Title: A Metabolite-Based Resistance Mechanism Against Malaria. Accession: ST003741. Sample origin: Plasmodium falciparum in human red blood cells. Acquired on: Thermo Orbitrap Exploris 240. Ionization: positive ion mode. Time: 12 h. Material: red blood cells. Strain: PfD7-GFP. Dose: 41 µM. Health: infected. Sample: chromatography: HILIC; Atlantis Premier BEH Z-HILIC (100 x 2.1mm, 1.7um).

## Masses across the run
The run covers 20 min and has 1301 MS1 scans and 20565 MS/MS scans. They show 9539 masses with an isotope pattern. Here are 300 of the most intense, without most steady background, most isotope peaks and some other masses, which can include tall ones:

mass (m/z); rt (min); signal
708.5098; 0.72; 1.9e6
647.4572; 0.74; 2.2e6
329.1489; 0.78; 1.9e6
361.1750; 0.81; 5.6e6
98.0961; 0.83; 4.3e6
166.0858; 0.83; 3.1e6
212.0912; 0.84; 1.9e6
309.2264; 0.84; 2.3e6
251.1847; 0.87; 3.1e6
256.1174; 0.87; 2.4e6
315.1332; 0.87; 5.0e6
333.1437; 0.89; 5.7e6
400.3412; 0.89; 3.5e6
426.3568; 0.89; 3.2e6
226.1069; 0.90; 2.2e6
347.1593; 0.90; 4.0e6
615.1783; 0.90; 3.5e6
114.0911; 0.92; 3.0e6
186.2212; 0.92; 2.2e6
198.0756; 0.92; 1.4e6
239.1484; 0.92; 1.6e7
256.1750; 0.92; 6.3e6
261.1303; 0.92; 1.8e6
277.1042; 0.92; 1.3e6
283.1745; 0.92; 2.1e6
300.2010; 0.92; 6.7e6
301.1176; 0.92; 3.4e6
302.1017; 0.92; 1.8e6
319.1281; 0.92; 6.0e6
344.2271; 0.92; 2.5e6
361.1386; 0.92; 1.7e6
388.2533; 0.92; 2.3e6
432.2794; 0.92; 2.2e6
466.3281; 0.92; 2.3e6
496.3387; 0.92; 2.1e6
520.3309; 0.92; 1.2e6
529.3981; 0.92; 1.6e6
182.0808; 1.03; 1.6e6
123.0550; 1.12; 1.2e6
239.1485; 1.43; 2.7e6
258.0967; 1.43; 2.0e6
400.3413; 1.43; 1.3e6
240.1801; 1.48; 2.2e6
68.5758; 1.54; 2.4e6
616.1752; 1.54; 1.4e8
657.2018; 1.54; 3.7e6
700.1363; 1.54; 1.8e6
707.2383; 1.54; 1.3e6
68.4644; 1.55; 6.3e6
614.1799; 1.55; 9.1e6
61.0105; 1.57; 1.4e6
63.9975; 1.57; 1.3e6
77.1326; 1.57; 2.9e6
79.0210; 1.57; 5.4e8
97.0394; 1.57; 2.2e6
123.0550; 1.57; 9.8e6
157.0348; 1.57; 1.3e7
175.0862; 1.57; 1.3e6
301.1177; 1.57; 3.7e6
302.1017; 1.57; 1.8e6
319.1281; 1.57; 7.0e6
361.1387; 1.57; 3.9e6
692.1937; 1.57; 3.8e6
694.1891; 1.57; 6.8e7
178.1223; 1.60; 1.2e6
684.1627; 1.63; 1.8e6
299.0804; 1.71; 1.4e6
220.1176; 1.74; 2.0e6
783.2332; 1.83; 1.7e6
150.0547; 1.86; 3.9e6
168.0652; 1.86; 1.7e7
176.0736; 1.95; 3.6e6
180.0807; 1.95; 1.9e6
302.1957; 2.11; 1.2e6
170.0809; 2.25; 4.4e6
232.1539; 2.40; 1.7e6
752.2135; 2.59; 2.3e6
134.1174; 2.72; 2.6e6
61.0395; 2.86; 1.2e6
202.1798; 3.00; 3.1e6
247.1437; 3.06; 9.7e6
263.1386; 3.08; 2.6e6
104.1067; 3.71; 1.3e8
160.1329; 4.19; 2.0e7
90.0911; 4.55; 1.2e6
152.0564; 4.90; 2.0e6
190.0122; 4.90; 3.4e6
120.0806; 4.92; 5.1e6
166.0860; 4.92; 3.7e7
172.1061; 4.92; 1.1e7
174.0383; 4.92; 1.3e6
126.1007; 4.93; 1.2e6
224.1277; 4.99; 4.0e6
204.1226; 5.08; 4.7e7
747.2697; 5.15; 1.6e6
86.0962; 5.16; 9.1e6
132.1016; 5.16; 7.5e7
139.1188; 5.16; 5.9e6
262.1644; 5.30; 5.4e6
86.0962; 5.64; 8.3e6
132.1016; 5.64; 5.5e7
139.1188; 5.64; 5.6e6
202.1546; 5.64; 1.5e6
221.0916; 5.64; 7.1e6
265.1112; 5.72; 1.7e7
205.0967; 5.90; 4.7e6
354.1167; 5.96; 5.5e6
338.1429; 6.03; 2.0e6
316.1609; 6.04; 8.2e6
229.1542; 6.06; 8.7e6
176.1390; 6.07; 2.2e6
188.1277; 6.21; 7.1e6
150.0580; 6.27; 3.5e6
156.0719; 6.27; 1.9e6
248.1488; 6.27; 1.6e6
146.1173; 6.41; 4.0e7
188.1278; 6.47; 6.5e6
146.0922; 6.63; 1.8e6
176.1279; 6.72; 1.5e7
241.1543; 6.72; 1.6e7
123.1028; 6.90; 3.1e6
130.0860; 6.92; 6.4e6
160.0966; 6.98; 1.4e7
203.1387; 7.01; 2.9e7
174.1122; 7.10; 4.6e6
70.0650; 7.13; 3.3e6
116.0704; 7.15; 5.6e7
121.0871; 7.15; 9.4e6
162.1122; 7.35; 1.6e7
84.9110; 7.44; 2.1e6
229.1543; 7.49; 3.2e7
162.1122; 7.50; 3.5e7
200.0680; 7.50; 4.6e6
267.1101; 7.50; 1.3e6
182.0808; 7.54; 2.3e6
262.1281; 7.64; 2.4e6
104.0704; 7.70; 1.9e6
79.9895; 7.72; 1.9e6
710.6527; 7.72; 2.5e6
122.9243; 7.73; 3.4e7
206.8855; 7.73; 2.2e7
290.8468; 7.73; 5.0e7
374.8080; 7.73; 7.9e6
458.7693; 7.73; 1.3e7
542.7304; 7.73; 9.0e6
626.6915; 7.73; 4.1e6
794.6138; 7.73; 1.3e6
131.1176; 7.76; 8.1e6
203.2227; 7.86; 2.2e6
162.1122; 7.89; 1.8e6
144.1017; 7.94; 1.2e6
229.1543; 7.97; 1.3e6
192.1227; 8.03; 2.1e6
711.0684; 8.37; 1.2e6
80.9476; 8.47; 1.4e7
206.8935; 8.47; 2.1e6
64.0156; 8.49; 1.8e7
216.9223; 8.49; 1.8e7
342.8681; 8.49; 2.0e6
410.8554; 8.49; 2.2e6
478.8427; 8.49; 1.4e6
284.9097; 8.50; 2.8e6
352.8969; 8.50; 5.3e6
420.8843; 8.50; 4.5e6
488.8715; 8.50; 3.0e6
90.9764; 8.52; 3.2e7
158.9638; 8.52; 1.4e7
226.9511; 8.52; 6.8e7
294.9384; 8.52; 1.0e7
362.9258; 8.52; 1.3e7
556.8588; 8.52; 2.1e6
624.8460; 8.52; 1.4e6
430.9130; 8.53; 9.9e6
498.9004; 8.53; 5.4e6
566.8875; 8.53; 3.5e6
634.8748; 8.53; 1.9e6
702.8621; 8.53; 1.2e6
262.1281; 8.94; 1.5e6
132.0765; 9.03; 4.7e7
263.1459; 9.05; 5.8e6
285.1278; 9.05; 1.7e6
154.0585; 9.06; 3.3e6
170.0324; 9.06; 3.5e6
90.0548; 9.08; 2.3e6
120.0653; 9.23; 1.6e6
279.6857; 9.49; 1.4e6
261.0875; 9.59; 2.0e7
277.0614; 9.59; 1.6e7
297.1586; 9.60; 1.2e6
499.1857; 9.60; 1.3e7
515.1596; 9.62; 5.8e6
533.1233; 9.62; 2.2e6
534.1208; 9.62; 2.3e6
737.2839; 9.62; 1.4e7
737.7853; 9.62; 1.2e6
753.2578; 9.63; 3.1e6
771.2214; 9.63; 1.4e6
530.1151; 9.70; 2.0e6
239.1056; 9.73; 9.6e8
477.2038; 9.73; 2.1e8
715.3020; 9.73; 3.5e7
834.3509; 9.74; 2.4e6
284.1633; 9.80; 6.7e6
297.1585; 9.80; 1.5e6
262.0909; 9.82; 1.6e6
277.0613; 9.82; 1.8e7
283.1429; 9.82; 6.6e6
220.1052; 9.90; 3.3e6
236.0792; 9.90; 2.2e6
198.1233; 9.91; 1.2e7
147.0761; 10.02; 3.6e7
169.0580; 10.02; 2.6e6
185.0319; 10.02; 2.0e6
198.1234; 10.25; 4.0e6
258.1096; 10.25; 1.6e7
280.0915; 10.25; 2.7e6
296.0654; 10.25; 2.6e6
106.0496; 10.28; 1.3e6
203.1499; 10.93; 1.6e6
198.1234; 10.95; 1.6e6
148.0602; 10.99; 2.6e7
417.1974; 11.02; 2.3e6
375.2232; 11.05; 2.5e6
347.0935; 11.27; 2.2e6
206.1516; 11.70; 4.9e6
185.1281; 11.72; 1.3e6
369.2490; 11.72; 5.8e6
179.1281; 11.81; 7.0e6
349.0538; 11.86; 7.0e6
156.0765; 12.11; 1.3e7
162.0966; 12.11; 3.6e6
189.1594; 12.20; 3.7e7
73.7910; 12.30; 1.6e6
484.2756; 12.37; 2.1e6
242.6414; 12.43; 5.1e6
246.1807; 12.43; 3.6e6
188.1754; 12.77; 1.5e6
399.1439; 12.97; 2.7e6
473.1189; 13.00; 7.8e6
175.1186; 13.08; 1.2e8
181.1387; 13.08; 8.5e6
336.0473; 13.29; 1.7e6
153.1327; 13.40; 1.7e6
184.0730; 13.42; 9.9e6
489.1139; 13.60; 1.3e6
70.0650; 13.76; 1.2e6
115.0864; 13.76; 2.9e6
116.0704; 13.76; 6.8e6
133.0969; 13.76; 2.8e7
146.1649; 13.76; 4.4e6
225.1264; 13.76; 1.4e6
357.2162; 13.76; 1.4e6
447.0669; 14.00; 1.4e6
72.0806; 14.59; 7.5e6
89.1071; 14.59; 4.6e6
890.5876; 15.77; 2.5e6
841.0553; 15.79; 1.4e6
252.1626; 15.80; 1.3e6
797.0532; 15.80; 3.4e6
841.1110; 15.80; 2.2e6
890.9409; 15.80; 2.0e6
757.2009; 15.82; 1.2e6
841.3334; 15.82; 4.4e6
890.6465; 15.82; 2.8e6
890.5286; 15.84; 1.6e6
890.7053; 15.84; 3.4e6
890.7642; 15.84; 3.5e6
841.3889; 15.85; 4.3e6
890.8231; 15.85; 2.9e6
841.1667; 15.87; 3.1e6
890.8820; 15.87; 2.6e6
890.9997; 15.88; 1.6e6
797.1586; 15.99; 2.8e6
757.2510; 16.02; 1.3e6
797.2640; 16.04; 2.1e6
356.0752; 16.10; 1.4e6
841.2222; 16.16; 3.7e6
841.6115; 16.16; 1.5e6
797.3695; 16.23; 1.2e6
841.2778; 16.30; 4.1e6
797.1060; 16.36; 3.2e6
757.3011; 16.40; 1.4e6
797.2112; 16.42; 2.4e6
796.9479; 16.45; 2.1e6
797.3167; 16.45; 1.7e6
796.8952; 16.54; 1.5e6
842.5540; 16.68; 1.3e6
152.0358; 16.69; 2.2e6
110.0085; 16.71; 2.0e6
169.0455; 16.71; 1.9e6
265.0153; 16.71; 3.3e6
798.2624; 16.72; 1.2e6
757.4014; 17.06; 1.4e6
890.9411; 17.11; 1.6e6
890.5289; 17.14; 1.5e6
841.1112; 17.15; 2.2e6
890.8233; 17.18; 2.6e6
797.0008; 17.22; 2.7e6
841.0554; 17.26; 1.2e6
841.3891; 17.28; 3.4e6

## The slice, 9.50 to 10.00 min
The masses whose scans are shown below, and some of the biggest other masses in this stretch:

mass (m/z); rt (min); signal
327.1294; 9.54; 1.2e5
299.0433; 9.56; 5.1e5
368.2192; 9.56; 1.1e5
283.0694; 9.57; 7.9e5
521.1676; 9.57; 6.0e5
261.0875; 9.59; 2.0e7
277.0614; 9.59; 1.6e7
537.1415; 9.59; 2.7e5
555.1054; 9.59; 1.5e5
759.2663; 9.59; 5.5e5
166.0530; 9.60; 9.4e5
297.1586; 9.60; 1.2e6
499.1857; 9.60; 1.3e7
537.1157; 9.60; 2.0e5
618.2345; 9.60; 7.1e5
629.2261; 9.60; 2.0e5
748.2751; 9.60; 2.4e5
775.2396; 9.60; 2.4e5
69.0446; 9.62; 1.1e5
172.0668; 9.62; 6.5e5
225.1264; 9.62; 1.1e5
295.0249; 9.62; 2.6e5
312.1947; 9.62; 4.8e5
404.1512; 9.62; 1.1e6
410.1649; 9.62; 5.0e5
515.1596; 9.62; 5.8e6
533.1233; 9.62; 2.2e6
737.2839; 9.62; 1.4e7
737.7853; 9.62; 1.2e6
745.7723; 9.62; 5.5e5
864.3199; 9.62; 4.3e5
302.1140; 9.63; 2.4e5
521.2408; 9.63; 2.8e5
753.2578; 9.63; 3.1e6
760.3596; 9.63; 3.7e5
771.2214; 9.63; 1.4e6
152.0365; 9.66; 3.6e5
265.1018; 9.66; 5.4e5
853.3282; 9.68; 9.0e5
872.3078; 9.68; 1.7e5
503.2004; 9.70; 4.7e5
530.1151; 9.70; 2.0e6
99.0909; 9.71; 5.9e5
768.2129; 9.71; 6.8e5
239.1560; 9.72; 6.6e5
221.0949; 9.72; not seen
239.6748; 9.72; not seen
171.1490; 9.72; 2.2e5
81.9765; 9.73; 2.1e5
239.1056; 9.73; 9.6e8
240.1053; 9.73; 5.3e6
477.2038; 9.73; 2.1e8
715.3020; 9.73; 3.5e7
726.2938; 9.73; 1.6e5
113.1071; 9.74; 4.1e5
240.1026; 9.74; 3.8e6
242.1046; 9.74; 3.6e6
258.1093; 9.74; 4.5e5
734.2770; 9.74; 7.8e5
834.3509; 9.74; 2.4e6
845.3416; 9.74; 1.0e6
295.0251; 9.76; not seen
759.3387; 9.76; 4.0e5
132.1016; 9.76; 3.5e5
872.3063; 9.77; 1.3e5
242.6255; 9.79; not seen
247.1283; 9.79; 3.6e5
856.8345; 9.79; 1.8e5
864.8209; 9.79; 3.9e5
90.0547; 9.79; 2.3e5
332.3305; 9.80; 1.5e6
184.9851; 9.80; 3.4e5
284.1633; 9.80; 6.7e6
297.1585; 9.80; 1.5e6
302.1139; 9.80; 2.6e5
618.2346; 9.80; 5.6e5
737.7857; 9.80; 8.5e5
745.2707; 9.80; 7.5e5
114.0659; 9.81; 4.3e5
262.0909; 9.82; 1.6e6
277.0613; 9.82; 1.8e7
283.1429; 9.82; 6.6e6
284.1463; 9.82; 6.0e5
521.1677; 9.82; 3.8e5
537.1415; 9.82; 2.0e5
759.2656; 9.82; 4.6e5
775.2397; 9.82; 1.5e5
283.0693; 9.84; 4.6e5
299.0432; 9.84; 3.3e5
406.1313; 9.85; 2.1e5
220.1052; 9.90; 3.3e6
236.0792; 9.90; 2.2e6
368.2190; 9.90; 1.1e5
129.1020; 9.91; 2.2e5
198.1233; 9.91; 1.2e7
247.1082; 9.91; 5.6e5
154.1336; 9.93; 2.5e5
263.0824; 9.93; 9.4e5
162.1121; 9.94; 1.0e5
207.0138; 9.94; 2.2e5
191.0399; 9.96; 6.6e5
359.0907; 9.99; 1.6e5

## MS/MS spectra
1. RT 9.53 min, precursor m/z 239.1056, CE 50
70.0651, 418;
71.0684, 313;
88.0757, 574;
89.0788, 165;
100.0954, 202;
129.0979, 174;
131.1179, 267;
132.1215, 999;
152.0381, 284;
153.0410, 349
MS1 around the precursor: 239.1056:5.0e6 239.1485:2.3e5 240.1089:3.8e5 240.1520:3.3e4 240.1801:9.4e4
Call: Ion formula C8H19N2O4S+; adduct and structure open.

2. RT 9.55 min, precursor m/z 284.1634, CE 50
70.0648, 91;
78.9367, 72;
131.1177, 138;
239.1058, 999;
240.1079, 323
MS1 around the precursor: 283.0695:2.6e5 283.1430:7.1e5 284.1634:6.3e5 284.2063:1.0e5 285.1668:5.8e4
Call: Mass differences fit C2H7N to 239.1058. Low-mass fragments fit 131.1177 C6H15N2O+, 70.0648 C4H8N+. No formula scored well. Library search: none.

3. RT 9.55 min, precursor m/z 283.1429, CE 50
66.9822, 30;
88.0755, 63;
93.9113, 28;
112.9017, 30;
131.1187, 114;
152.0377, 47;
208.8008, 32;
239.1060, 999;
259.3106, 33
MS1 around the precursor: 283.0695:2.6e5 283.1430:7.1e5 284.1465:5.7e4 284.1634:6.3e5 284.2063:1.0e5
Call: Low-mass fragments fit 88.0755 C4H10NO+. Candidate ion formulas, none certain: C17H19N2O2+, score 0.11. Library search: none.

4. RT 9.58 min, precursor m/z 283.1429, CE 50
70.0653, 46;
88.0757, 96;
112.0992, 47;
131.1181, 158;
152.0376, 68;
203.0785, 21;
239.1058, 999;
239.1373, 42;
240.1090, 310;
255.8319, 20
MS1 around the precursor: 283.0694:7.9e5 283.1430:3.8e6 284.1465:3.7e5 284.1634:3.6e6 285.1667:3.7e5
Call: Low-mass fragments fit 131.1181 C6H15N2O+, 88.0757 C4H10NO+. No formula scored well. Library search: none.

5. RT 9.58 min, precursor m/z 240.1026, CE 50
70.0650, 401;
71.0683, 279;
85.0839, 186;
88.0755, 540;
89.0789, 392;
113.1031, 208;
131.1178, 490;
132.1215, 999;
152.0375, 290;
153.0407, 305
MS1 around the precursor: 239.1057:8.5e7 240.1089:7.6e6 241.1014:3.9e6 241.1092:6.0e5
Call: Low-mass fragments fit 131.1178 C6H15N2O+, 88.0755 C4H10NO+, 70.0650 C4H8N+. Often a marker: 70.0650 (proline immonium); isomers are possible. No formula scored well. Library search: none. The spectrum may be mixed.

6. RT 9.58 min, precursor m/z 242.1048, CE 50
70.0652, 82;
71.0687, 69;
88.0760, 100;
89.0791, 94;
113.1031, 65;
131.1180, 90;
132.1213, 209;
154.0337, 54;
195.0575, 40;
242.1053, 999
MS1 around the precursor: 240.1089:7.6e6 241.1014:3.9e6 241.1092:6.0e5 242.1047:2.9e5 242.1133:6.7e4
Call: Low-mass fragments fit 88.0760 C4H10NO+, 70.0652 C4H8N+. Often a marker: 70.0652 (proline immonium); isomers are possible. No formula scored well. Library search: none.

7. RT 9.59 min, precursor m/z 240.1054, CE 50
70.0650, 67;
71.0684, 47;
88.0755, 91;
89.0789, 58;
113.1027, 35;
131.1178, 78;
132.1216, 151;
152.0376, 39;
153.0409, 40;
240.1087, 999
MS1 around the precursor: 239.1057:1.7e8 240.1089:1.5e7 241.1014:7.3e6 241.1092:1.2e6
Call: Low-mass fragments fit 88.0755 C4H10NO+, 70.0650 C4H8N+. Often a marker: 70.0650 (proline immonium); isomers are possible. No formula scored well. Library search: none. The spectrum may be mixed.

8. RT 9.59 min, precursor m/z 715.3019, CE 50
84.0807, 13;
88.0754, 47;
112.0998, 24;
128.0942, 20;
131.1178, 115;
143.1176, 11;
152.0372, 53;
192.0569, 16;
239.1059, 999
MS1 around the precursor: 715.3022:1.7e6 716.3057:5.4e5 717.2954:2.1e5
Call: Low-mass fragments fit 131.1178 C6H15N2O+. Candidate ion formulas, none certain: C31H47N4O15+, score 0.09. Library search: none.

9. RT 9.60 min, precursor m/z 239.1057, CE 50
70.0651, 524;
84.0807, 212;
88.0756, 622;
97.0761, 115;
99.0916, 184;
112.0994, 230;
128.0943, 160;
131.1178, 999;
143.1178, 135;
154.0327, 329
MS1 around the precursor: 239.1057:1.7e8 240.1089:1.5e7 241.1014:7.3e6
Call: C8H18N2O4S, [M+H]+: 4-(2-Hydroxyethyl)-1-piperazineethanesulfonic acid or an isomer (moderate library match). OCC[NH+]1CCN(CCS(=O)(=O)[O-])CC1. Belongs to Diazinanes.
Peak assignments: 143.1178 C7H15N2O+ (CH4O3S lost); 131.1178 C6H15N2O+ (C2H4O3S lost); 99.0916 C5H11N2+ (C3H8O4S lost); 97.0761 C5H9N2+; 88.0756 C4H10NO+ (C4H9NO3S lost); 84.0807 C5H10N+ (C3H9NO4S lost); 70.0651 C4H8N+ (C4H11NO4S lost)

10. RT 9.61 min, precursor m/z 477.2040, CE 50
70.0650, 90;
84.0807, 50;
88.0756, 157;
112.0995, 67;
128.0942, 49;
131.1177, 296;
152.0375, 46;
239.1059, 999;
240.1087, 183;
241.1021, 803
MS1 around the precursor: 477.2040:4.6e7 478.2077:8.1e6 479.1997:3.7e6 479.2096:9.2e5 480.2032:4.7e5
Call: Appears at about the same time as scan 9, and together they fit one molecule, C8H18N2O4S, as [M+H]+ there and [2M+H]+ here. That would make the ion C16H37N4O8S2+.
Peak assignments: 241.1021 C7H17N2O7+; 152.0375 C4H10NO3S+; 131.1177 C6H15N2O+; 88.0756 C4H10NO+; 84.0807 C5H10N+; 70.0650 C4H8N+

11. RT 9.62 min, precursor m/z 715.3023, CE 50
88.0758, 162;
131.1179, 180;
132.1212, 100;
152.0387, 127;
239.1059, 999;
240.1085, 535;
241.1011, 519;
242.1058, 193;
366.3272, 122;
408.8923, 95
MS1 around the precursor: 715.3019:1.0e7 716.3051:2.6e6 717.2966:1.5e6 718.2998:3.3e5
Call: Low-mass fragments fit 131.1179 C6H15N2O+, 88.0758 C4H10NO+. No formula scored well. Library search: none.

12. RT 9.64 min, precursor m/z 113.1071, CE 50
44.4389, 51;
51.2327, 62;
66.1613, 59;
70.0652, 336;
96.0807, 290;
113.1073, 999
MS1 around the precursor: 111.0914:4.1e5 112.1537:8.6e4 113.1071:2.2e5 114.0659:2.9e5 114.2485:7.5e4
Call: Ion formula C6H13N2+; adduct and structure open.
Candidates for C6H12N2 [M+H]+, with the chance of each: 2,4,5-trimethyl-2,3-dihydro-1H-imidazole, CC1=C(C)NC(C)N1, p=6%; 5,6-dimethyl-1,2,3,6-tetrahydropyrazine, CC1=NCCNC1C, p=6%; 1,2,3,6,7,8-hexahydro-1,4-diazocine, C1=NCCNCCC1, p=6%; 1-[(2R)-pyrrolidin-2-yl]ethanimine, CC(=N)C1CCCN1, p=3%; not listed, p=79%
Peak assignments: 113.1073 C6H13N2+ precursor; 96.0807 C6H10N+ (NH3 lost); 70.0652 C4H8N+ (C2H5N lost)

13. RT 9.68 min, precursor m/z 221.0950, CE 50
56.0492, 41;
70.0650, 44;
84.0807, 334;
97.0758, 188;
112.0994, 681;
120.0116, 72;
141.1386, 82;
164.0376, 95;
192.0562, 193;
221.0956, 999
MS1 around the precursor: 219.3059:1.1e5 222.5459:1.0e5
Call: Tentatively 4-(2-Hydroxyethyl)-1-piperazineethanesulfonic acid, O=S(=O)(O)CCN1CCN(CCO)CC1 (C8H18N2O4S, [M+H-H2O]+). Likely class: Diazinanes.
Candidates, with the chance of each: 4-(2-Hydroxyethyl)-1-piperazineethanesulfonic acid, O=S(=O)(O)CCN1CCN(CCO)CC1 as [M+H-H2O]+, p=66%; C=CN1CCN(CCS(=O)(=O)O)CC1 as [M+H]+ (in silico), p=3%; not listed, p=31%
Peak assignments: 221.0956 C8H17N2O3S+ precursor; 164.0376 C5H10NO3S+ (C3H7N lost); 141.1386 C8H17N2+ (SO3 lost); 120.0116 C3H6NO2S+ (C5H11NO lost); 97.0758 C5H9N2+ (C3H8O3S lost); 84.0807 C5H10N+ (C3H7NO3S lost); 70.0650 C4H8N+ (C4H9NO3S lost); 56.0492 C3H6N+ (C5H11NO3S lost)

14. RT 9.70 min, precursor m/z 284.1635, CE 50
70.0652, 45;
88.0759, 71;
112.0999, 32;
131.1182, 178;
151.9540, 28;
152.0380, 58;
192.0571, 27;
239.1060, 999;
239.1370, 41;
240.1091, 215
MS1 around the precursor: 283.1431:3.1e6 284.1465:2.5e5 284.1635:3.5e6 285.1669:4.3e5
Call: Mass differences fit C2H7N to 239.1060. Low-mass fragments fit 131.1182 C6H15N2O+, 88.0759 C4H10NO+. Candidate ion formulas, none certain: C10H26N3O4S+, score 0.40; C18H22NO2+, score 0.34. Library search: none.

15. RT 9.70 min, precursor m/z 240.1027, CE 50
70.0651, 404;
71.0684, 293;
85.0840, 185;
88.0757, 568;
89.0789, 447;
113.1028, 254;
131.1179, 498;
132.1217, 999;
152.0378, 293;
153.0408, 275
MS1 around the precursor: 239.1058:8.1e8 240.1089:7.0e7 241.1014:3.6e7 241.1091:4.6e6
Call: Low-mass fragments fit 131.1179 C6H15N2O+, 88.0757 C4H10NO+, 70.0651 C4H8N+. Often a marker: 70.0651 (proline immonium); isomers are possible. No formula scored well. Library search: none. The spectrum may be mixed.

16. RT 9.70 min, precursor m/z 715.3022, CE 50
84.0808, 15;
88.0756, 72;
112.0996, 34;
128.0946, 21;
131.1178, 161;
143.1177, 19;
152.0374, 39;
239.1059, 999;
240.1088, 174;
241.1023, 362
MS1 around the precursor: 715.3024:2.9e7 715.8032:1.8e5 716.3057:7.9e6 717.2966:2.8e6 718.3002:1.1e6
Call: Low-mass fragments fit 131.1178 C6H15N2O+, 88.0756 C4H10NO+. No formula scored well. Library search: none.

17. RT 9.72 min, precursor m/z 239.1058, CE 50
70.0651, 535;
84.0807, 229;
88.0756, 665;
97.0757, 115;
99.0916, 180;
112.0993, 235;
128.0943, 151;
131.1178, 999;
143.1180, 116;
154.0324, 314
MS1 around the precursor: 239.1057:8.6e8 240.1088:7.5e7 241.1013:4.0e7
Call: Formula C8H18N2O4S, ion [M+H]+. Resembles 4-(2-Hydroxyethyl)-1-piperazineethanesulfonic acid (O=S(=O)([O-])CCN1CC[NH+](CCO)CC1) but not peak for peak; possibly an isomer. (Organoheterocyclic compounds > Diazinanes).
Peak assignments: 143.1180 C7H15N2O+ (CH4O3S lost); 131.1178 C6H15N2O+ (C2H4O3S lost); 99.0916 C5H11N2+ (C3H8O4S lost); 97.0757 C5H9N2+; 88.0756 C4H10NO+ (C4H9NO3S lost); 84.0807 C5H10N+ (C3H9NO4S lost); 70.0651 C4H8N+ (C4H11NO4S lost)

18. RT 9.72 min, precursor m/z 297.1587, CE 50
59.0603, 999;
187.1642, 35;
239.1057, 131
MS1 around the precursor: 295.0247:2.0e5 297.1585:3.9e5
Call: Ion formula probably C18H21N2O2+. This scan alone may not settle the call.
Peak assignments: 239.1057 C16H15O2+ (C2H6N2 lost); 59.0603 C2H7N2+

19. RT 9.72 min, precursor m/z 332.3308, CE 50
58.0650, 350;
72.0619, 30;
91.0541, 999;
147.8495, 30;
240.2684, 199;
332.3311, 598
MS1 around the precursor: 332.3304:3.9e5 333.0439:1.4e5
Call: Benzyl-dimethyl-tetradecylammonium, CCCCCCCCCCCCCC[N+](C)(C)Cc1ccccc1 or a close isomer (C23H42N, [M]+). Likely class: Benzene and substituted derivatives.
Peak assignments: 332.3311 C23H42N+ precursor; 240.2684 C16H34N+ (C7H8 lost); 91.0541 C7H7+; 58.0650 C3H8N+

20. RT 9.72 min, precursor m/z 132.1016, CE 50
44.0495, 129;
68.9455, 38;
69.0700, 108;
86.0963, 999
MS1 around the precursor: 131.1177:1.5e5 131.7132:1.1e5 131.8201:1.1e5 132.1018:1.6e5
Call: Likely Leucine, CC(C)CC(N)C(=O)O or a close isomer (C6H13NO2, [M+H]+). Likely class: Carboxylic acids and derivatives. The spectrum may be mixed.
Peak assignments: 86.0963 C5H12N+ (CH2O2 lost); 69.0700 C5H9+ (CH5NO2 lost); 44.0495 C2H6N+ (C4H8O2 lost)

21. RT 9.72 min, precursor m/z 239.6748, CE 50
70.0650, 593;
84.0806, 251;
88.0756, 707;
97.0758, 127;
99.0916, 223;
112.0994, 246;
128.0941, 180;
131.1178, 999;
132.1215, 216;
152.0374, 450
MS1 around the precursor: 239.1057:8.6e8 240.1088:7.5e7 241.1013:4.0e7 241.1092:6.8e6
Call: No formula scored well. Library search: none.

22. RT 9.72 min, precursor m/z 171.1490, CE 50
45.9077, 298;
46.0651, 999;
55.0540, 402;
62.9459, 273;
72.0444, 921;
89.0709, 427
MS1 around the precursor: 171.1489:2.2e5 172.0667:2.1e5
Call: [M+H]+ of C9H18N2O, probably 3-Cyclohexyl-1,1-dimethylurea, CN(C)C(=O)NC1CCCCC1. Likely class: Organic carbonic acids and derivatives.
Candidates for C9H18N2O [M+H]+, with the chance of each: 3-Cyclohexyl-1,1-dimethylurea, CN(C)C(=O)NC1CCCCC1, p=90%; not listed, p=10%
Peak assignments: 89.0709 C3H9N2O+ (C6H10 lost); 72.0444 C3H6NO+ (C6H13N lost); 55.0540 C4H7+ (C5H12N2O lost); 46.0651 C2H8N+ (C7H11NO lost)

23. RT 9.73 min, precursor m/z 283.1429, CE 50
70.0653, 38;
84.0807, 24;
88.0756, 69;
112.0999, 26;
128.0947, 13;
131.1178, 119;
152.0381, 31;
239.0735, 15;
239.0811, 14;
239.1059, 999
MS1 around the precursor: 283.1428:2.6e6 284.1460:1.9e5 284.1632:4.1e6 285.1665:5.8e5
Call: Low-mass fragments fit 131.1178 C6H15N2O+, 88.0756 C4H10NO+. Candidate ion formulas, none certain: C17H19N2O2+, score 0.45. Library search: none.

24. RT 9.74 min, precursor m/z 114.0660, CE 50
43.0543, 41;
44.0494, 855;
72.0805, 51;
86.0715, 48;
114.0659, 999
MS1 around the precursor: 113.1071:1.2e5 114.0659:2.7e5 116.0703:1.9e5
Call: [M+H]+ of C4H7N3O, probably Creatinine, CN1CC(=O)NC1=N. Likely class: Carboxylic acids and derivatives.
Candidates for C4H7N3O [M+H]+, with the chance of each: Creatinine, CN1CC(=O)NC1=N, p=86%; not listed, p=14%
Peak assignments: 114.0659 C4H8N3O+ precursor; 86.0715 C3H8N3+ (CO lost); 44.0494 C2H6N+ (C2H2N2O lost); 43.0543 C3H7+ (CHN3O lost)

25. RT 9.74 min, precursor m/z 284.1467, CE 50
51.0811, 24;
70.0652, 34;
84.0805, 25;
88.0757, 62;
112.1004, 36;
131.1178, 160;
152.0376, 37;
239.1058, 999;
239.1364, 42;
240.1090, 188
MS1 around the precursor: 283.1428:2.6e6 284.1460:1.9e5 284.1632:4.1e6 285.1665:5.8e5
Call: Low-mass fragments fit 131.1178 C6H15N2O+, 88.0757 C4H10NO+. No formula scored well. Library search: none. The spectrum may be mixed.

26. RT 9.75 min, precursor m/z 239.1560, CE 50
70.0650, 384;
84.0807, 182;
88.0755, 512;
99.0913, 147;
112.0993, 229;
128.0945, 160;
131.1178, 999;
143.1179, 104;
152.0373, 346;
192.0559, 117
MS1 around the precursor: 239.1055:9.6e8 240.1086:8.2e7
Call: Low-mass fragments fit 99.0913 C5H11N2+, 84.0807 C5H10N+, 70.0650 C4H8N+. Often a marker: 84.0807 (lysine or pipecolate immonium), 70.0650 (proline immonium); isomers are possible. No formula scored well. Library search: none. The spectrum may be mixed.

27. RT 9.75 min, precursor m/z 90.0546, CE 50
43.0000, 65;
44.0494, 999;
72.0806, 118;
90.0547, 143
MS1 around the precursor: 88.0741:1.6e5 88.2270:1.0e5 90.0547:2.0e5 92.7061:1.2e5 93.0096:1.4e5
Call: Likely formula C3H7NO2 ([M+H]+, ion C3H8NO2+).
Candidates for C3H7NO2 [M+H]+, with the chance of each: Alanine, CC(N)C(=O)O, p=14%; not listed, p=86%
Peak assignments: 90.0547 C3H8NO2+ precursor; 44.0494 C2H6N+ (CH2O2 lost)

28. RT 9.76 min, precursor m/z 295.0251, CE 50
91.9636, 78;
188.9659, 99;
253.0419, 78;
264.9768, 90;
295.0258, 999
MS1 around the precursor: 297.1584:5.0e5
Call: Likely inorganic or metal-containing ion.

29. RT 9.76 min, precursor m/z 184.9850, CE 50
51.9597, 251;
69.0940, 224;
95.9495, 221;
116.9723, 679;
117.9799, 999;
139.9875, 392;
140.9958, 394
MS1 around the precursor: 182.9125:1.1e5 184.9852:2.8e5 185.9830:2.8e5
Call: Likely inorganic or metal-containing ion.

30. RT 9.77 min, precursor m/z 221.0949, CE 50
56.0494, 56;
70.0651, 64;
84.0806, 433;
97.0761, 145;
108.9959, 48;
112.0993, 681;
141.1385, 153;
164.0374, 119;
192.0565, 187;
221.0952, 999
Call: Tentatively 4-(2-Hydroxyethyl)-1-piperazineethanesulfonic acid, O=S(=O)(O)CCN1CCN(CCO)CC1 (C8H18N2O4S, [M+H-H2O]+). Likely class: Diazinanes.
Candidates, with the chance of each: 4-(2-Hydroxyethyl)-1-piperazineethanesulfonic acid, O=S(=O)(O)CCN1CCN(CCO)CC1 as [M+H-H2O]+, p=66%; C=CN1CCN(CCS(=O)(=O)O)CC1 as [M+H]+ (in silico), p=3%; not listed, p=31%
Peak assignments: 221.0952 C8H17N2O3S+ precursor; 164.0374 C5H10NO3S+ (C3H7N lost); 141.1385 C8H17N2+ (SO3 lost); 108.9959 C2H5O3S+ (C6H12N2 lost); 97.0761 C5H9N2+ (C3H8O3S lost); 84.0806 C5H10N+ (C3H7NO3S lost); 70.0651 C4H8N+ (C4H9NO3S lost); 56.0494 C3H6N+ (C5H11NO3S lost)

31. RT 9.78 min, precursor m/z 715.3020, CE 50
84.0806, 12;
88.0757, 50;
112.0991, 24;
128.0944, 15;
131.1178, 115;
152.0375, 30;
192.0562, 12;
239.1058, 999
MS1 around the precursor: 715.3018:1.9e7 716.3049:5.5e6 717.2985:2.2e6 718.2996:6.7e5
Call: Low-mass fragments fit 131.1178 C6H15N2O+, 88.0757 C4H10NO+. No formula scored well. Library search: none.

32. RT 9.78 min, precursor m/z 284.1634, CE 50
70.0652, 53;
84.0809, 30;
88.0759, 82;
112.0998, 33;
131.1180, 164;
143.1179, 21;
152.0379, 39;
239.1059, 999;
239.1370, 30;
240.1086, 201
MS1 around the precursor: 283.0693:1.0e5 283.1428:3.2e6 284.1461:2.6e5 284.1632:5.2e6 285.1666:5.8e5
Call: Mass differences fit C2H7N to 239.1059. Candidate ion formulas, none certain: C10H26N3O4S+, score 0.69; C18H22NO2+, score 0.31. Top candidate: [M+H]+ of C10H25N3O4S. Assuming C10H26N3O4S+: assigned product ions: 239.1059 C8H19N2O4S+, 131.1180 C6H15N2O+, 88.0759 C4H10NO+, 70.0652 C4H8N+. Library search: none.

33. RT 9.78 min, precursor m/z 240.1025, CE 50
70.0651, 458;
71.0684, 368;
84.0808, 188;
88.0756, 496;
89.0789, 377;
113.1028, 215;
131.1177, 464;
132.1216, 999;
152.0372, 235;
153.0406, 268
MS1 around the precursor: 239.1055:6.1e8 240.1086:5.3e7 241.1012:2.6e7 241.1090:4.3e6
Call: Low-mass fragments fit 131.1177 C6H15N2O+, 88.0756 C4H10NO+, 84.0808 C5H10N+, 70.0651 C4H8N+. Often a marker: 84.0808 (lysine or pipecolate immonium), 70.0651 (proline immonium); isomers are possible. No formula scored well. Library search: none. The spectrum may be mixed.

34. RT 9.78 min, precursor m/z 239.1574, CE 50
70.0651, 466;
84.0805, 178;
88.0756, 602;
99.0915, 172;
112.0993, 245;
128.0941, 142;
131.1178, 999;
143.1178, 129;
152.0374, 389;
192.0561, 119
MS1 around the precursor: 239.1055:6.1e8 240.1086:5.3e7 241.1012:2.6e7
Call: Low-mass fragments fit 99.0915 C5H11N2+, 84.0805 C5H10N+, 70.0651 C4H8N+. Often a marker: 84.0805 (lysine or pipecolate immonium), 70.0651 (proline immonium); isomers are possible. No formula scored well. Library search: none. The spectrum may be mixed.

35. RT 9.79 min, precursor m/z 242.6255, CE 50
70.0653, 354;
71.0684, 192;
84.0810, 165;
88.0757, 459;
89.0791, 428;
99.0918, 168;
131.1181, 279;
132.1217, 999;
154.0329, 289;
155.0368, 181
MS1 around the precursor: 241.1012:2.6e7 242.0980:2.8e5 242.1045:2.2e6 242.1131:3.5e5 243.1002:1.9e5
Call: No formula scored well. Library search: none.

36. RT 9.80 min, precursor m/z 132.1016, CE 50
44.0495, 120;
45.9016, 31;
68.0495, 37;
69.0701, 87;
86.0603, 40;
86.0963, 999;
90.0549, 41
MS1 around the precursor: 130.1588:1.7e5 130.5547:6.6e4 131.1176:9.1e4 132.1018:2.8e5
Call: Likely Leucine, CC(C)CC(N)C(=O)O or a close isomer (C6H13NO2, [M+H]+). Likely class: Carboxylic acids and derivatives.
Peak assignments: 90.0549 C3H8NO2+ (C3H6 lost); 86.0963 C5H12N+ (CH2O2 lost); 69.0701 C5H9+ (CH5NO2 lost); 44.0495 C2H6N+ (C4H8O2 lost)

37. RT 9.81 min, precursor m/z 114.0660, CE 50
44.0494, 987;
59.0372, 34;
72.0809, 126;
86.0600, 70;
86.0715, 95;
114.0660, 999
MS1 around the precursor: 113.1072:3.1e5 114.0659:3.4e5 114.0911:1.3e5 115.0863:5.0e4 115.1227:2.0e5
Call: [M+H]+ of C4H7N3O, probably Creatinine, CN1CC(=O)NC1=N. Likely class: Carboxylic acids and derivatives.
Candidates for C4H7N3O [M+H]+, with the chance of each: Creatinine, CN1CC(=O)NC1=N, p=87%; not listed, p=13%
Peak assignments: 114.0660 C4H8N3O+ precursor; 86.0715 C3H8N3+ (CO lost); 44.0494 C2H6N+ (C2H2N2O lost)

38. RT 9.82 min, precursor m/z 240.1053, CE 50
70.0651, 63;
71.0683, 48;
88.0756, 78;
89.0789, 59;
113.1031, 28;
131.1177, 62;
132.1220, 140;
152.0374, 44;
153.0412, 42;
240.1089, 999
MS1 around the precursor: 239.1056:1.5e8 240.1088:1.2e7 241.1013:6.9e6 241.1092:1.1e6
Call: Low-mass fragments fit 88.0756 C4H10NO+, 70.0651 C4H8N+. Often a marker: 70.0651 (proline immonium); isomers are possible. No formula scored well. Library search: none. The spectrum may be mixed.

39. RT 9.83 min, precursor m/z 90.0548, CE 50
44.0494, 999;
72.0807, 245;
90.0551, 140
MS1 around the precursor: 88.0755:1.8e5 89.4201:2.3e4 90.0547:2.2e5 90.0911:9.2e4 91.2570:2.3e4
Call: Tentatively Alanine, CC(N)C(=O)O (C3H7NO2, [M+H]+). Likely class: Carboxylic acids and derivatives.
Candidates for C3H7NO2 [M+H]+, with the chance of each: Alanine, CC(N)C(=O)O, p=51%; Sarcosine, CNCC(=O)O, p=13%; not listed, p=36%
Peak assignments: 90.0551 C3H8NO2+ precursor; 44.0494 C2H6N+ (CH2O2 lost)

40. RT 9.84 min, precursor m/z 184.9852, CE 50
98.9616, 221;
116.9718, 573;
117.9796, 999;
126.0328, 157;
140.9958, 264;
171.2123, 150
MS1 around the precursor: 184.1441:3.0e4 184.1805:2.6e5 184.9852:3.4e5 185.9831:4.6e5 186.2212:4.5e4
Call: Likely inorganic or metal-containing ion.

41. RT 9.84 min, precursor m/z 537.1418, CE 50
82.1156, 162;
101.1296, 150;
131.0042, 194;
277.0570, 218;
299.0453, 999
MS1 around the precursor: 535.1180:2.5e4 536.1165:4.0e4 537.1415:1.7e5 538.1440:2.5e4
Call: Ion formula probably C16H35KN4NaO8S2+. This ion alone may not settle the call.
Peak assignments: 299.0453 C5H16N4NaO5S2+; 131.0042 C2H8KN2S+

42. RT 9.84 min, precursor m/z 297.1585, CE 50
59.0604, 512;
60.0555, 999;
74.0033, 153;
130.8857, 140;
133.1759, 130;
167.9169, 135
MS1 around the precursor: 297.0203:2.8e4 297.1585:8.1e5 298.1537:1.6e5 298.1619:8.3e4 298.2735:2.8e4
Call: Ion formula probably C18H21N2O2+. This scan alone may not settle the call.

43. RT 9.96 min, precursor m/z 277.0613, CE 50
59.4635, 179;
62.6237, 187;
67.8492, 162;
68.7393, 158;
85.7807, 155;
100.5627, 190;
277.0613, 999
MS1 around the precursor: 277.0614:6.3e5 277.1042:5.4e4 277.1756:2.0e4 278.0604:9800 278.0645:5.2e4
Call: Ion formula C8H18KN2O4S+; adduct and structure open. This ion alone may not settle the call. Some main peaks are unassigned, so the spectrum may be mixed.

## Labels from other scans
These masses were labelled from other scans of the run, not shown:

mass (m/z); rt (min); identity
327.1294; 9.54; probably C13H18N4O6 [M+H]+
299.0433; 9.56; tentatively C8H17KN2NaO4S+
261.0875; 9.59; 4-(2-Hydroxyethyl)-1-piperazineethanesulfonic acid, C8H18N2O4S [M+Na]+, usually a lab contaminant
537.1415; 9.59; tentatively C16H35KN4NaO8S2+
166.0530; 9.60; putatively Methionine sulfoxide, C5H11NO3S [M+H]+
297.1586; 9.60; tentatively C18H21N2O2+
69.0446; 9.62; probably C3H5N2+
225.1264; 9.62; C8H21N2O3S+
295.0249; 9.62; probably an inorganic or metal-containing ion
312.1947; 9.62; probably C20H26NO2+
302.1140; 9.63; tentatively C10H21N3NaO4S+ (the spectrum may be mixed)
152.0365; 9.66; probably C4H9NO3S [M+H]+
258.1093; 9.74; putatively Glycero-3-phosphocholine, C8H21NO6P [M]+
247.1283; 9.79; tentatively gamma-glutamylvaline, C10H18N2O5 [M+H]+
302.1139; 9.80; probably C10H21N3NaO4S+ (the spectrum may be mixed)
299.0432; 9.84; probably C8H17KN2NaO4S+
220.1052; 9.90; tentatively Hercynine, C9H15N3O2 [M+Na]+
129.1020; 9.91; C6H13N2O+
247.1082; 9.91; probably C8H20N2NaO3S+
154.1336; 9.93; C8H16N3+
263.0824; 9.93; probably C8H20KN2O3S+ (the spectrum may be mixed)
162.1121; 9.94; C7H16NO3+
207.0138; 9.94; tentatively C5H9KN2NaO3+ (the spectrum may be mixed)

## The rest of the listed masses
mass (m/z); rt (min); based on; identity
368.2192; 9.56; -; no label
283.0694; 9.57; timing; probably [M+2Na-H]+ of the molecule that gives 261.0875 (C8H18N2O4S), usually a lab contaminant
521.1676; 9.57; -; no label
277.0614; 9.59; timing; probably [M+K]+ of the molecule that gives 261.0875 (C8H18N2O4S), usually a lab contaminant
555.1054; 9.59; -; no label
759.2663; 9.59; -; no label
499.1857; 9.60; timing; probably [2M+Na]+ of the molecule that gives 261.0875 (C8H18N2O4S), usually a lab contaminant
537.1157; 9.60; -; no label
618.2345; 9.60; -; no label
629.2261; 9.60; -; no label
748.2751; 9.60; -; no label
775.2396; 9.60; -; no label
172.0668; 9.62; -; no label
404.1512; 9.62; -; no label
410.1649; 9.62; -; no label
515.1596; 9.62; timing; probably [2M+K]+ of the molecule that gives 261.0875 (C8H18N2O4S), usually a lab contaminant
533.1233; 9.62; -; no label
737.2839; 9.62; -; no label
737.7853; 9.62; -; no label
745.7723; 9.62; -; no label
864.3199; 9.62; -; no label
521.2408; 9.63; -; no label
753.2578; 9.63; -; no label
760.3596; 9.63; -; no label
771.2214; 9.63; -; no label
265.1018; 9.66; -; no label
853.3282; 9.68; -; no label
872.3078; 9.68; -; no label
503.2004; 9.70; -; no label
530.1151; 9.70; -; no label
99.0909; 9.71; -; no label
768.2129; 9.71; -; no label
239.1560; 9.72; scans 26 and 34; no label
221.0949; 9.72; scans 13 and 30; tentatively 4-(2-Hydroxyethyl)-1-piperazineethanesulfonic acid, C8H18N2O4S [M+H-H2O]+, usually a lab contaminant (not in the survey scan, so doubtful)
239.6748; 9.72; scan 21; no label
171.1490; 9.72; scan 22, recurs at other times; likely 3-Cyclohexyl-1,1-dimethylurea, C9H18N2O [M+H]+ (perhaps background, or a peak's tail)
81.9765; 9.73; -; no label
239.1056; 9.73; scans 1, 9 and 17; tentatively 4-(2-Hydroxyethyl)-1-piperazineethanesulfonic acid or an isomer, C8H18N2O4S [M+H]+, usually a lab contaminant
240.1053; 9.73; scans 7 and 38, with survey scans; probably an isotope peak of 239.1056
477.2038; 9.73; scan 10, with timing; probably [2M+H]+ of the molecule that gives 239.1056 (C8H18N2O4S), usually a lab contaminant
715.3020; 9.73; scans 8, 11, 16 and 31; no label
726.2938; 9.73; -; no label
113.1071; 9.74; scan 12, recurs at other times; C6H13N2+ (perhaps background, or a peak's tail)
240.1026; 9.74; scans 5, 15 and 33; no label
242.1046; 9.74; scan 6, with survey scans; probably an isotope peak of 239.1056
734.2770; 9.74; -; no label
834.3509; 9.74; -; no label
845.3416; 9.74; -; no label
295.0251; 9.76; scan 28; probably an inorganic or metal-containing ion (not in the survey scan, so doubtful)
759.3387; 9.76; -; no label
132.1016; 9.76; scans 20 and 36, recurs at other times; likely Leucine or an isomer, C6H13NO2 [M+H]+ (the spectrum may be mixed) (perhaps background, or a peak's tail)
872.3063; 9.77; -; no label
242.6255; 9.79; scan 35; no label
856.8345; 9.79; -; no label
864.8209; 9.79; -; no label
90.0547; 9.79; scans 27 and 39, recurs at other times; tentatively Alanine, C3H7NO2 [M+H]+ (perhaps background, or a peak's tail)
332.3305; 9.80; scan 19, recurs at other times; Benzyl-dimethyl-tetradecylammonium or an isomer, C23H42N [M]+, usually a lab contaminant (perhaps background, or a peak's tail)
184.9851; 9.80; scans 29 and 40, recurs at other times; probably an inorganic or metal-containing ion (perhaps background, or a peak's tail)
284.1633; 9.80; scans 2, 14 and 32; no label
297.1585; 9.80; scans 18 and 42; tentatively C18H21N2O2+
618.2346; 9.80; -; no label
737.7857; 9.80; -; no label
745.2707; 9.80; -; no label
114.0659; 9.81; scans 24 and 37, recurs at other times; likely Creatinine, C4H7N3O [M+H]+ (perhaps background, or a peak's tail)
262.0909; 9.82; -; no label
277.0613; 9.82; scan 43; probably C8H18KN2O4S+ (the spectrum may be mixed)
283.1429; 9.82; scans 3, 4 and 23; no label
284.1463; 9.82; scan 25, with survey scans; probably an isotope peak of 283.1429
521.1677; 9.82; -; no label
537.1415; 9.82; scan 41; tentatively C16H35KN4NaO8S2+
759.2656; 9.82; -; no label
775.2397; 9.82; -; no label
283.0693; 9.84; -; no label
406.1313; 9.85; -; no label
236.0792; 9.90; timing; probably [M+K]+ of the molecule that gives 220.1052 (tentatively Hercynine)
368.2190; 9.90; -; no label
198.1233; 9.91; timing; probably [M+H]+ of the molecule that gives 220.1052 (tentatively Hercynine)
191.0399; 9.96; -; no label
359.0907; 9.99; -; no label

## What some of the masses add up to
- At 9.59 min, 5 masses probably come from one molecule, 4-(2-Hydroxyethyl)-1-piperazineethanesulfonic acid (C8H18N2O4S), usually a lab contaminant: 261.0875 [M+Na]+, 277.0614 [M+K]+, 283.0694 [M+2Na-H]+, 499.1857 [2M+Na]+ and 515.1596 [2M+K]+.
- At 9.73 min, 2 masses probably come from one molecule, tentatively 4-(2-Hydroxyethyl)-1-piperazineethanesulfonic acid or an isomer (C8H18N2O4S), usually a lab contaminant: 239.1056 [M+H]+ and 477.2038 [2M+H]+.
- At 9.90 min, 3 masses probably come from one molecule, tentatively Hercynine (C9H15N3O2): 220.1052 [M+Na]+, 198.1233 [M+H]+ and 236.0792 [M+K]+.